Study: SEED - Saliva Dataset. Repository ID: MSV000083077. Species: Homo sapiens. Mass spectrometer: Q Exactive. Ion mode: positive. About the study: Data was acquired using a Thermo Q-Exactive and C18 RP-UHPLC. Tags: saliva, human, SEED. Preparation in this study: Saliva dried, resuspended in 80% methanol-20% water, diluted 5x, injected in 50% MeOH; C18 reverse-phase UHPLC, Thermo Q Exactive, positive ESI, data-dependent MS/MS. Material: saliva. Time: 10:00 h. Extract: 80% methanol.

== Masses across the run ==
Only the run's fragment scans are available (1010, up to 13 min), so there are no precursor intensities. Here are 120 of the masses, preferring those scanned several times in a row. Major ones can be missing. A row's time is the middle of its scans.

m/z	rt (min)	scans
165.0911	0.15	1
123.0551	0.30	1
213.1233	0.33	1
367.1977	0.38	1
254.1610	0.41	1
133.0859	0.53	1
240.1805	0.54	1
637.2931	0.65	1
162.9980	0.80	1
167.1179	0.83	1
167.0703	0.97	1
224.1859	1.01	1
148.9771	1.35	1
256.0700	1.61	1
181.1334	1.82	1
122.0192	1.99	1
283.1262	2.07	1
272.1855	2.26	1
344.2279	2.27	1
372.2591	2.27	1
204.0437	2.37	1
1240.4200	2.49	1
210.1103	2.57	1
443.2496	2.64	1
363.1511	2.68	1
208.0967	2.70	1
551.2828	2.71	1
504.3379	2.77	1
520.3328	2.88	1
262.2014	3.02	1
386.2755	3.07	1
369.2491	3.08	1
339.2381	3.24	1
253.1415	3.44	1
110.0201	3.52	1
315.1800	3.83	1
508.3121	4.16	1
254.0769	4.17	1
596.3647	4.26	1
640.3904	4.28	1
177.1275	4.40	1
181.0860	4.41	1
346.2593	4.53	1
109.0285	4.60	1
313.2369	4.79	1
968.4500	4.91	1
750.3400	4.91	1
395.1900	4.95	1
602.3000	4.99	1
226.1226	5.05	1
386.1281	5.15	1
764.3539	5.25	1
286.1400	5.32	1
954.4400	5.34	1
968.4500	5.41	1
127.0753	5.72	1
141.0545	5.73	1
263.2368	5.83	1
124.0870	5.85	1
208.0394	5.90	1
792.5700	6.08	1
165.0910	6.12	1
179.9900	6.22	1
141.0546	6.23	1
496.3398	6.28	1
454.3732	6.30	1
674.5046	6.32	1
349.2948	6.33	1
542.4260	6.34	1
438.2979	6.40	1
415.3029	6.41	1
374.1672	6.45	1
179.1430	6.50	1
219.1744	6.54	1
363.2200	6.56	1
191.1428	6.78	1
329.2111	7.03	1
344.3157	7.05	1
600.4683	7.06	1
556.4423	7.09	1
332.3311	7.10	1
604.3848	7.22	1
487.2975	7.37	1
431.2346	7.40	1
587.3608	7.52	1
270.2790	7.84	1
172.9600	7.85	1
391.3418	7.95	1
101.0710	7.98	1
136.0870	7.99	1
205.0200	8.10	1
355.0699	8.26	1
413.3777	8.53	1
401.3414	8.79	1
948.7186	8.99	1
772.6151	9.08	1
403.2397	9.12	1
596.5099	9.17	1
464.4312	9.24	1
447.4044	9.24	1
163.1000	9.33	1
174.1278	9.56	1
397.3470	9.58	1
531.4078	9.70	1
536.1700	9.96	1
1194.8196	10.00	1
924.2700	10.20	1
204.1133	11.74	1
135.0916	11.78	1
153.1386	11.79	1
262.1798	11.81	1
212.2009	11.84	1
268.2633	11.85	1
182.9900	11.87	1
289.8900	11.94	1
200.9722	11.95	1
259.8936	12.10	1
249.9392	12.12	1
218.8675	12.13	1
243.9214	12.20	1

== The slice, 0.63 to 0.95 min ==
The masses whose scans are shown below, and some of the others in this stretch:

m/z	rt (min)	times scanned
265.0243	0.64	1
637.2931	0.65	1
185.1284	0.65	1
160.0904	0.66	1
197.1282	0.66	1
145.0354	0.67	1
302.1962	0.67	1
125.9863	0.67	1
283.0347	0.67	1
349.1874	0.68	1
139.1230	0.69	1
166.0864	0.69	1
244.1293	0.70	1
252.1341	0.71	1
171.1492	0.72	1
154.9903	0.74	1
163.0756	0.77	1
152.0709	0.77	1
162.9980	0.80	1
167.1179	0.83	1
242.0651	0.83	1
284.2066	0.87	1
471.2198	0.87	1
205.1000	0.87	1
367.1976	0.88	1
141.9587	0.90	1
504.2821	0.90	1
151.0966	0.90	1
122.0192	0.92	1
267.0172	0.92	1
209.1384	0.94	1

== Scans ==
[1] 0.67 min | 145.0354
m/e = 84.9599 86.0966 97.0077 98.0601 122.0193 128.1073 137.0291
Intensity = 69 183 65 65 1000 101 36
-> Formula: undetermined. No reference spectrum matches.

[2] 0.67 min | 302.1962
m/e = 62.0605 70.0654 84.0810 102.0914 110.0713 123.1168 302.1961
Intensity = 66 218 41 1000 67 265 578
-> Tentatively CC1(C)CC(OC(=O)CCC(=O)O)CC(C)(C)N1CCO (C15H27NO5, [M+H]+). (p = 0.63).
Ranked candidates for C15H27NO5 [M+H]+: CC1(C)CC(OC(=O)CCC(=O)O)CC(C)(C)N1CCO: 0.63; CC1(C)CC(O)CC(C)(C)N1CCOC(=O)CCC(=O)O: 0.05; CCON1C(C)(C)CC(OC(=O)CCC(=O)O)CC1(C)C: 0.04; CC(O)N1C(C)(C)CC(OC(=O)CCC(=O)O)CC1(C)C: 0.03; other: 0.25
Peaks: 302.1961 C15H28NO5+ precursor; 123.1168 C9H15+ loss of C6H13NO5; 102.0914 C5H12NO+; 84.0810 C5H10N+; 70.0654 C4H8N+; 62.0605 C2H8NO+

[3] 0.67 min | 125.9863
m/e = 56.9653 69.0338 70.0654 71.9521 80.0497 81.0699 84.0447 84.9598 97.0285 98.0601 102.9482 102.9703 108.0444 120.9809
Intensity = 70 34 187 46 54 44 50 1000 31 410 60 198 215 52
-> Likely calcium adduct ion: CaC3H4NO2+. (p = 0.65)

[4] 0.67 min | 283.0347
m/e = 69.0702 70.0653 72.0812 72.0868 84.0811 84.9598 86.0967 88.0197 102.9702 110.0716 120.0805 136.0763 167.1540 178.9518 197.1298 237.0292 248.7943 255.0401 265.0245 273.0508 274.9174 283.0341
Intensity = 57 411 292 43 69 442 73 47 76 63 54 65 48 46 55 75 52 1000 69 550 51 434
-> Likely calcium adduct ion: CaC8H11N4O5+. (p = 0.64)

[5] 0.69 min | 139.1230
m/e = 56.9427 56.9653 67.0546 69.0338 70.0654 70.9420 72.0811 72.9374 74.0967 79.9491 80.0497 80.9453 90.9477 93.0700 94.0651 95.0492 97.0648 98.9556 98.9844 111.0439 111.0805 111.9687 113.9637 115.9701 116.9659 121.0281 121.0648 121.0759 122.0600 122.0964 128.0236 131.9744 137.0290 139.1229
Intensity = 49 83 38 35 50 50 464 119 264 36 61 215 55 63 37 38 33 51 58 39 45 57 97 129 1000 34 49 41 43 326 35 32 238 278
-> Composition C8H15N2+; not identified further. Much of the strong signal is not assigned to this ion.

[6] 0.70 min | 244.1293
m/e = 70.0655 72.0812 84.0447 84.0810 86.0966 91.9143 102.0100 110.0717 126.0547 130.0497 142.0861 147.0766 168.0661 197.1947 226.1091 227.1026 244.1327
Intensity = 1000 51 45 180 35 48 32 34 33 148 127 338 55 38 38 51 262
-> Likely Pro-Gln, NC(=O)CCC(NC(=O)C1CCCN1)C(=O)O or a close isomer (C10H17N3O4, [M+H]+). (p = 0.81).
Peaks: 227.1026 C10H15N2O4+ loss of NH3; 168.0661 C8H10NO3+ loss of C2H8N2O; 147.0766 C5H11N2O3+ loss of C5H7NO; 142.0861 C7H12NO2+ loss of C3H6N2O2; 130.0497 C5H8NO3+ loss of C5H10N2O; 84.0810 C5H10N+ loss of C5H8N2O4; 84.0447 C4H6NO+ loss of C6H12N2O3; 72.0812 C4H10N+ loss of C6H8N2O4; 70.0655 C4H8N+ loss of C6H10N2O4

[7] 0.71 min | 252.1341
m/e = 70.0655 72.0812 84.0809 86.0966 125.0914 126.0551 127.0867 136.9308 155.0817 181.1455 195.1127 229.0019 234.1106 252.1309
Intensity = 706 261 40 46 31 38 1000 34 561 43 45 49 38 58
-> Ion formula probably C12H18N3O3+. (p = 0.79).
Peaks: 195.1127 C10H15N2O2+ loss of C2H3NO; 155.0817 C7H11N2O2+ loss of C5H7NO; 127.0867 C6H11N2O+ loss of C6H7NO2; 86.0966 C5H12N+ loss of C7H6N2O3; 72.0812 C4H10N+ loss of C8H8N2O3; 70.0655 C4H8N+ loss of C8H10N2O3

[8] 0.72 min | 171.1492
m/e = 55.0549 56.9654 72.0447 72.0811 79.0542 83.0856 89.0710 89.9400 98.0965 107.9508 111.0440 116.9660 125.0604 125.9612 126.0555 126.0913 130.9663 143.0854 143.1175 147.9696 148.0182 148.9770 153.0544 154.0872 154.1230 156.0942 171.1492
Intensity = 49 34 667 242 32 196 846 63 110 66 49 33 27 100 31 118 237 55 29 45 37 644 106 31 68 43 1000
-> Tentatively 3-Cyclohexyl-1,1-dimethylurea, CN(C)C(=O)NC1CCCCC1 (C9H18N2O, [M+H]+). (p = 0.57).
Ranked candidates for C9H18N2O [M+H]+: 3-Cyclohexyl-1,1-dimethylurea, CN(C)C(=O)NC1CCCCC1: 0.57; other: 0.43
Peaks: 171.1492 C9H19N2O+ precursor; 154.1230 C9H16NO+ loss of NH3; 126.0913 C7H12NO+ loss of C2H7N; 98.0965 C6H12N+ loss of C3H7NO; 89.0710 C3H9N2O+ loss of C6H10; 83.0856 C6H11+ loss of C3H8N2O; 72.0811 C4H10N+ loss of C5H9NO; 72.0447 C3H6NO+ loss of C6H13N; 55.0549 C4H7+ loss of C5H12N2O

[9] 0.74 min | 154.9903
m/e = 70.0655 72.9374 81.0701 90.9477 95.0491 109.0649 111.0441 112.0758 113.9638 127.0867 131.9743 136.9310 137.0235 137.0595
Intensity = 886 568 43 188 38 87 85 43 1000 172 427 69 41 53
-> Likely iron adduct ion: FeC4H7N2O+. (p = 0.95)

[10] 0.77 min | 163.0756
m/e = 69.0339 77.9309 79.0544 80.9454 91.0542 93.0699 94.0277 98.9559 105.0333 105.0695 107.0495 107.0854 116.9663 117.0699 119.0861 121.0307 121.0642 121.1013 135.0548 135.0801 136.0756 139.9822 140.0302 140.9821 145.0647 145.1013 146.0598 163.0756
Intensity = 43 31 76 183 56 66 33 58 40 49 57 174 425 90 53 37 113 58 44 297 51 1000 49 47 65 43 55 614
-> Composition C10H11O2+; not identified further. This scan alone may not settle the call.

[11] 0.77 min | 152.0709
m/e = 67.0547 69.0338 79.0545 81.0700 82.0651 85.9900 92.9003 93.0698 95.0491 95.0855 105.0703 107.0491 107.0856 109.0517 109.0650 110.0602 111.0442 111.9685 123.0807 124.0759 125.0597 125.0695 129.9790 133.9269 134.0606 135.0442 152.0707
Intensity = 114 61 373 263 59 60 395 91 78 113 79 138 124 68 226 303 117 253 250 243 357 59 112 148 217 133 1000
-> Composition C8H10NO2+; not identified further. (p = 0.98).
Ranked candidates for C8H9NO2 [M+H]+: 1,2,3,6-Tetrahydrophthalimide, O=C1NC(=O)C2CC=CCC12: 0.37; Mandelamide, NC(=O)C(O)c1ccccc1: 0.06; Phenylglycine, NC(C(=O)O)c1ccccc1: 0.05; other: 0.52
Peaks: 152.0707 C8H10NO2+ precursor; 135.0442 C8H7O2+ loss of NH3; 134.0606 C8H8NO+ loss of H2O; 125.0597 C7H9O2+ loss of HCN; 124.0759 C7H10NO+ loss of CO; 111.0442 C6H7O2+ loss of C2H3N; 110.0602 C6H8NO+ loss of C2H2O; 109.0650 C7H9O+ loss of HNCO; 109.0517 C6H7NO+•; 107.0491 C7H7O+ loss of CH3NO; 95.0491 C6H7O+ loss of C2H3NO; 93.0698 C7H9+ loss of CHNO2; 82.0651 C5H8N+ loss of C3H2O2; 81.0700 C6H9+ loss of C2HNO2; 79.0545 C6H7+ loss of C2H3NO2; 69.0338 C4H5O+ loss of C4H5NO; 67.0547 C5H7+ loss of C3H3NO2

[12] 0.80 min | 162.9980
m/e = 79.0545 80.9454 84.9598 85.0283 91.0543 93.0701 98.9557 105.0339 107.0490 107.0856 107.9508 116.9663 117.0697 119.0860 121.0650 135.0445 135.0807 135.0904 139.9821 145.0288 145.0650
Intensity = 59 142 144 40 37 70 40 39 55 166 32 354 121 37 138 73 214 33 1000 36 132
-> Reads as inorganic or metal-containing ion. This scan alone may not settle the call. (p = 0.78)

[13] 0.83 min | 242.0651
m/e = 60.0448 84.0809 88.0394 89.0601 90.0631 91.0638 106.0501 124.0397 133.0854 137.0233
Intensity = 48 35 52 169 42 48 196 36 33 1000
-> Tentatively N-(2,3-Dihydroxybenzoyl)-serine, O=C(NC(CO)C(=O)O)c1cccc(O)c1O (C10H11NO6, [M+H]+). (p = 0.50).
Ranked candidates for C10H11NO6 [M+H]+: N-(2,3-Dihydroxybenzoyl)-serine, O=C(NC(CO)C(=O)O)c1cccc(O)c1O: 0.50; 2-[(2,4-dihydroxybenzoyl)amino]-3-hydroxypropanoic acid, O=C(NC(CO)C(=O)O)c1ccc(O)cc1O: 0.14; 2-[(2,6-dihydroxybenzoyl)amino]-3-hydroxypropanoic acid, O=C(NC(CO)C(=O)O)c1c(O)cccc1O: 0.07; other: 0.29
Peaks: 137.0233 C7H5O3+ loss of C3H7NO3; 106.0501 C3H8NO3+ loss of C7H4O3; 89.0601 C4H9O2+ loss of C6H3NO4; 88.0394 C3H6NO2+ loss of C7H6O4; 60.0448 C2H6NO+ loss of C8H6O5

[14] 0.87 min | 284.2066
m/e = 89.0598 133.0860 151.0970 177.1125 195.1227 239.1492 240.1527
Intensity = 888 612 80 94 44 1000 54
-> Tentatively 3,6,9,12,15-Pentaoxaheptadecan-1-ol, CCOCCOCCOCCOCCOCCO (C12H26O6, [M+NH4]+). (p = 0.55).
Ranked candidates for C12H26O6 [M+NH4]+: 3,6,9,12,15-Pentaoxaheptadecan-1-ol, CCOCCOCCOCCOCCOCCO: 0.55; other: 0.45
Peaks: 239.1492 C10H23O6+ loss of C2H7N; 195.1227 C8H19O5+ loss of C4H11NO; 151.0970 C6H15O4+ loss of C6H15NO2; 133.0860 C6H13O3+; 89.0598 C4H9O2+

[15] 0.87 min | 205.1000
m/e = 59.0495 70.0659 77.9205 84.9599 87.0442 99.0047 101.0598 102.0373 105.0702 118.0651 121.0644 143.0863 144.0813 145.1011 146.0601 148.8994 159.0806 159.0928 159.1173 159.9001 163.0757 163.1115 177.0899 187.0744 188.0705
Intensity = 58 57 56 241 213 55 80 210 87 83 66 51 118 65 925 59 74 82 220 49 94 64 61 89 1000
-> Low-mass fragments fit 105.0702 C8H9+, 101.0598 C5H9O2+, 87.0442 C4H7O2+, 59.0495 C3H7O+. Formula: undetermined. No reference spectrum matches.

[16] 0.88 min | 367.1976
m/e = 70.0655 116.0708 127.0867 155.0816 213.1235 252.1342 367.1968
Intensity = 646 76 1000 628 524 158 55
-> Tentatively NCC(=O)N1CCCC1C(=O)N1CCCC1C(=O)N1CCCC1C(=O)O or a related isomer (C17H26N4O5, [M+H]+). (p = 0.65).
Peaks: 367.1968 C17H27N4O5+ precursor; 252.1342 C12H18N3O3+ loss of C5H9NO2; 213.1235 C10H17N2O3+ loss of C7H10N2O2; 155.0816 C7H11N2O2+; 127.0867 C6H11N2O+; 116.0708 C5H10NO2+; 70.0655 C4H8N+

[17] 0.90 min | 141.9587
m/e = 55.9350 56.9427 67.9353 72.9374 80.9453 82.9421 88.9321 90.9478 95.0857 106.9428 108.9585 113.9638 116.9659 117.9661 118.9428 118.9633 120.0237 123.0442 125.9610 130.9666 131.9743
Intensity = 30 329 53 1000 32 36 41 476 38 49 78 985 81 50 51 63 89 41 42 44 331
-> Reads as inorganic or metal-containing ion. (p = 0.80)

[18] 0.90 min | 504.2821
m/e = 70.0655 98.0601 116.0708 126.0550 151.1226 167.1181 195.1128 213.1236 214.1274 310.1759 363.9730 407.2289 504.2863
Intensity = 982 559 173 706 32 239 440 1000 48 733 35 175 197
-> Tentatively O=C(O)C1CCCN1C(=O)C1CCCN1C(=O)C1CCCN1C(=O)C1CCCN1C(=O)C1CCCN1 or a related isomer (C25H37N5O6, [M+H]+). (p = 0.53).
Ranked candidates for C25H37N5O6 [M+H]+: O=C(O)C1CCCN1C(=O)C1CCCN1C(=O)C1CCCN1C(=O)C1CCCN1C(=O)C1CCCN1: 0.46; other: 0.54
Peaks: 504.2863 C25H38N5O6+ precursor; 407.2289 C20H31N4O5+ loss of C5H7NO; 310.1759 C15H24N3O4+ loss of C10H14N2O2; 213.1236 C10H17N2O3+; 195.1128 C10H15N2O2+; 167.1181 C9H15N2O+; 126.0550 C6H8NO2+; 116.0708 C5H10NO2+; 98.0601 C5H8NO+; 70.0655 C4H8N+

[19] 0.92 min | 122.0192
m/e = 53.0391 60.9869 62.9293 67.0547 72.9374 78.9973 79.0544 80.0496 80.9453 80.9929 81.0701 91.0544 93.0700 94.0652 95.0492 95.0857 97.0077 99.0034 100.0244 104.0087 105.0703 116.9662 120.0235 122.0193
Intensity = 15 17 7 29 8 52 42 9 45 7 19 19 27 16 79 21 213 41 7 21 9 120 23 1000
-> Formula: undetermined. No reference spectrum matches.

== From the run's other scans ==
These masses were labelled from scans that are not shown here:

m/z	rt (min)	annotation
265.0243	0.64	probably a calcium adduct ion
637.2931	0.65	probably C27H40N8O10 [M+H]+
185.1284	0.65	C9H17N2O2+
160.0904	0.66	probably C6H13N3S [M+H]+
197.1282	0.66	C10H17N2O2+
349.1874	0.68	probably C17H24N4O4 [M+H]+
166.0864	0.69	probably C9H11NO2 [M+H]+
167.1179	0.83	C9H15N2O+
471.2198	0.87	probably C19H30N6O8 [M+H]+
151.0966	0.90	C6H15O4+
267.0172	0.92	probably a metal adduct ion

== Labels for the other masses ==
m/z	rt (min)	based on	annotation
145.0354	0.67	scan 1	unknown
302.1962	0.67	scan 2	tentatively CC1(C)CC(OC(=O)CCC(=O)O)CC(C)(C)N1CCO, C15H27NO5 [M+H]+, usually a lab contaminant
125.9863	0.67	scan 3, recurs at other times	probably a calcium adduct ion (perhaps background, or a peak's tail)
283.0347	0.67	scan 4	probably a calcium adduct ion
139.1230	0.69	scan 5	probably C8H15N2+ (the spectrum may be mixed)
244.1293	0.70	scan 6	likely Pro-Gln or an isomer, C10H17N3O4 [M+H]+
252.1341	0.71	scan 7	tentatively C12H18N3O3+
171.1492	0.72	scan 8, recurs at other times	tentatively 3-Cyclohexyl-1,1-dimethylurea, C9H18N2O [M+H]+ (perhaps background, or a peak's tail)
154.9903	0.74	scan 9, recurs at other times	probably an iron adduct ion (perhaps background, or a peak's tail)
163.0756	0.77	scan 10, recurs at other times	probably C10H11O2+ (perhaps background, or a peak's tail)
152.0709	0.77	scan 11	C8H10NO2+
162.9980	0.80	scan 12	probably an inorganic or metal-containing ion
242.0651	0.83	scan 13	tentatively N-(2,3-Dihydroxybenzoyl)-serine, C10H11NO6 [M+H]+
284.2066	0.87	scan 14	tentatively 3,6,9,12,15-Pentaoxaheptadecan-1-ol, C12H26O6 [M+NH4]+, usually a lab contaminant
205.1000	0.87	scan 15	unknown
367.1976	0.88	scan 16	tentatively NCC(=O)N1CCCC1C(=O)N1CCCC1C(=O)N1CCCC1C(=O)O or an isomer, C17H26N4O5 [M+H]+
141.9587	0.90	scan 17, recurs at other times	probably an inorganic or metal-containing ion (perhaps background, or a peak's tail)
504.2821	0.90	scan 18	tentatively O=C(O)C1CCCN1C(=O)C1CCCN1C(=O)C1CCCN1C(=O)C1CCCN1C(=O)C1CCCN1 or an isomer, C25H37N5O6 [M+H]+
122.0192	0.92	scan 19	unknown
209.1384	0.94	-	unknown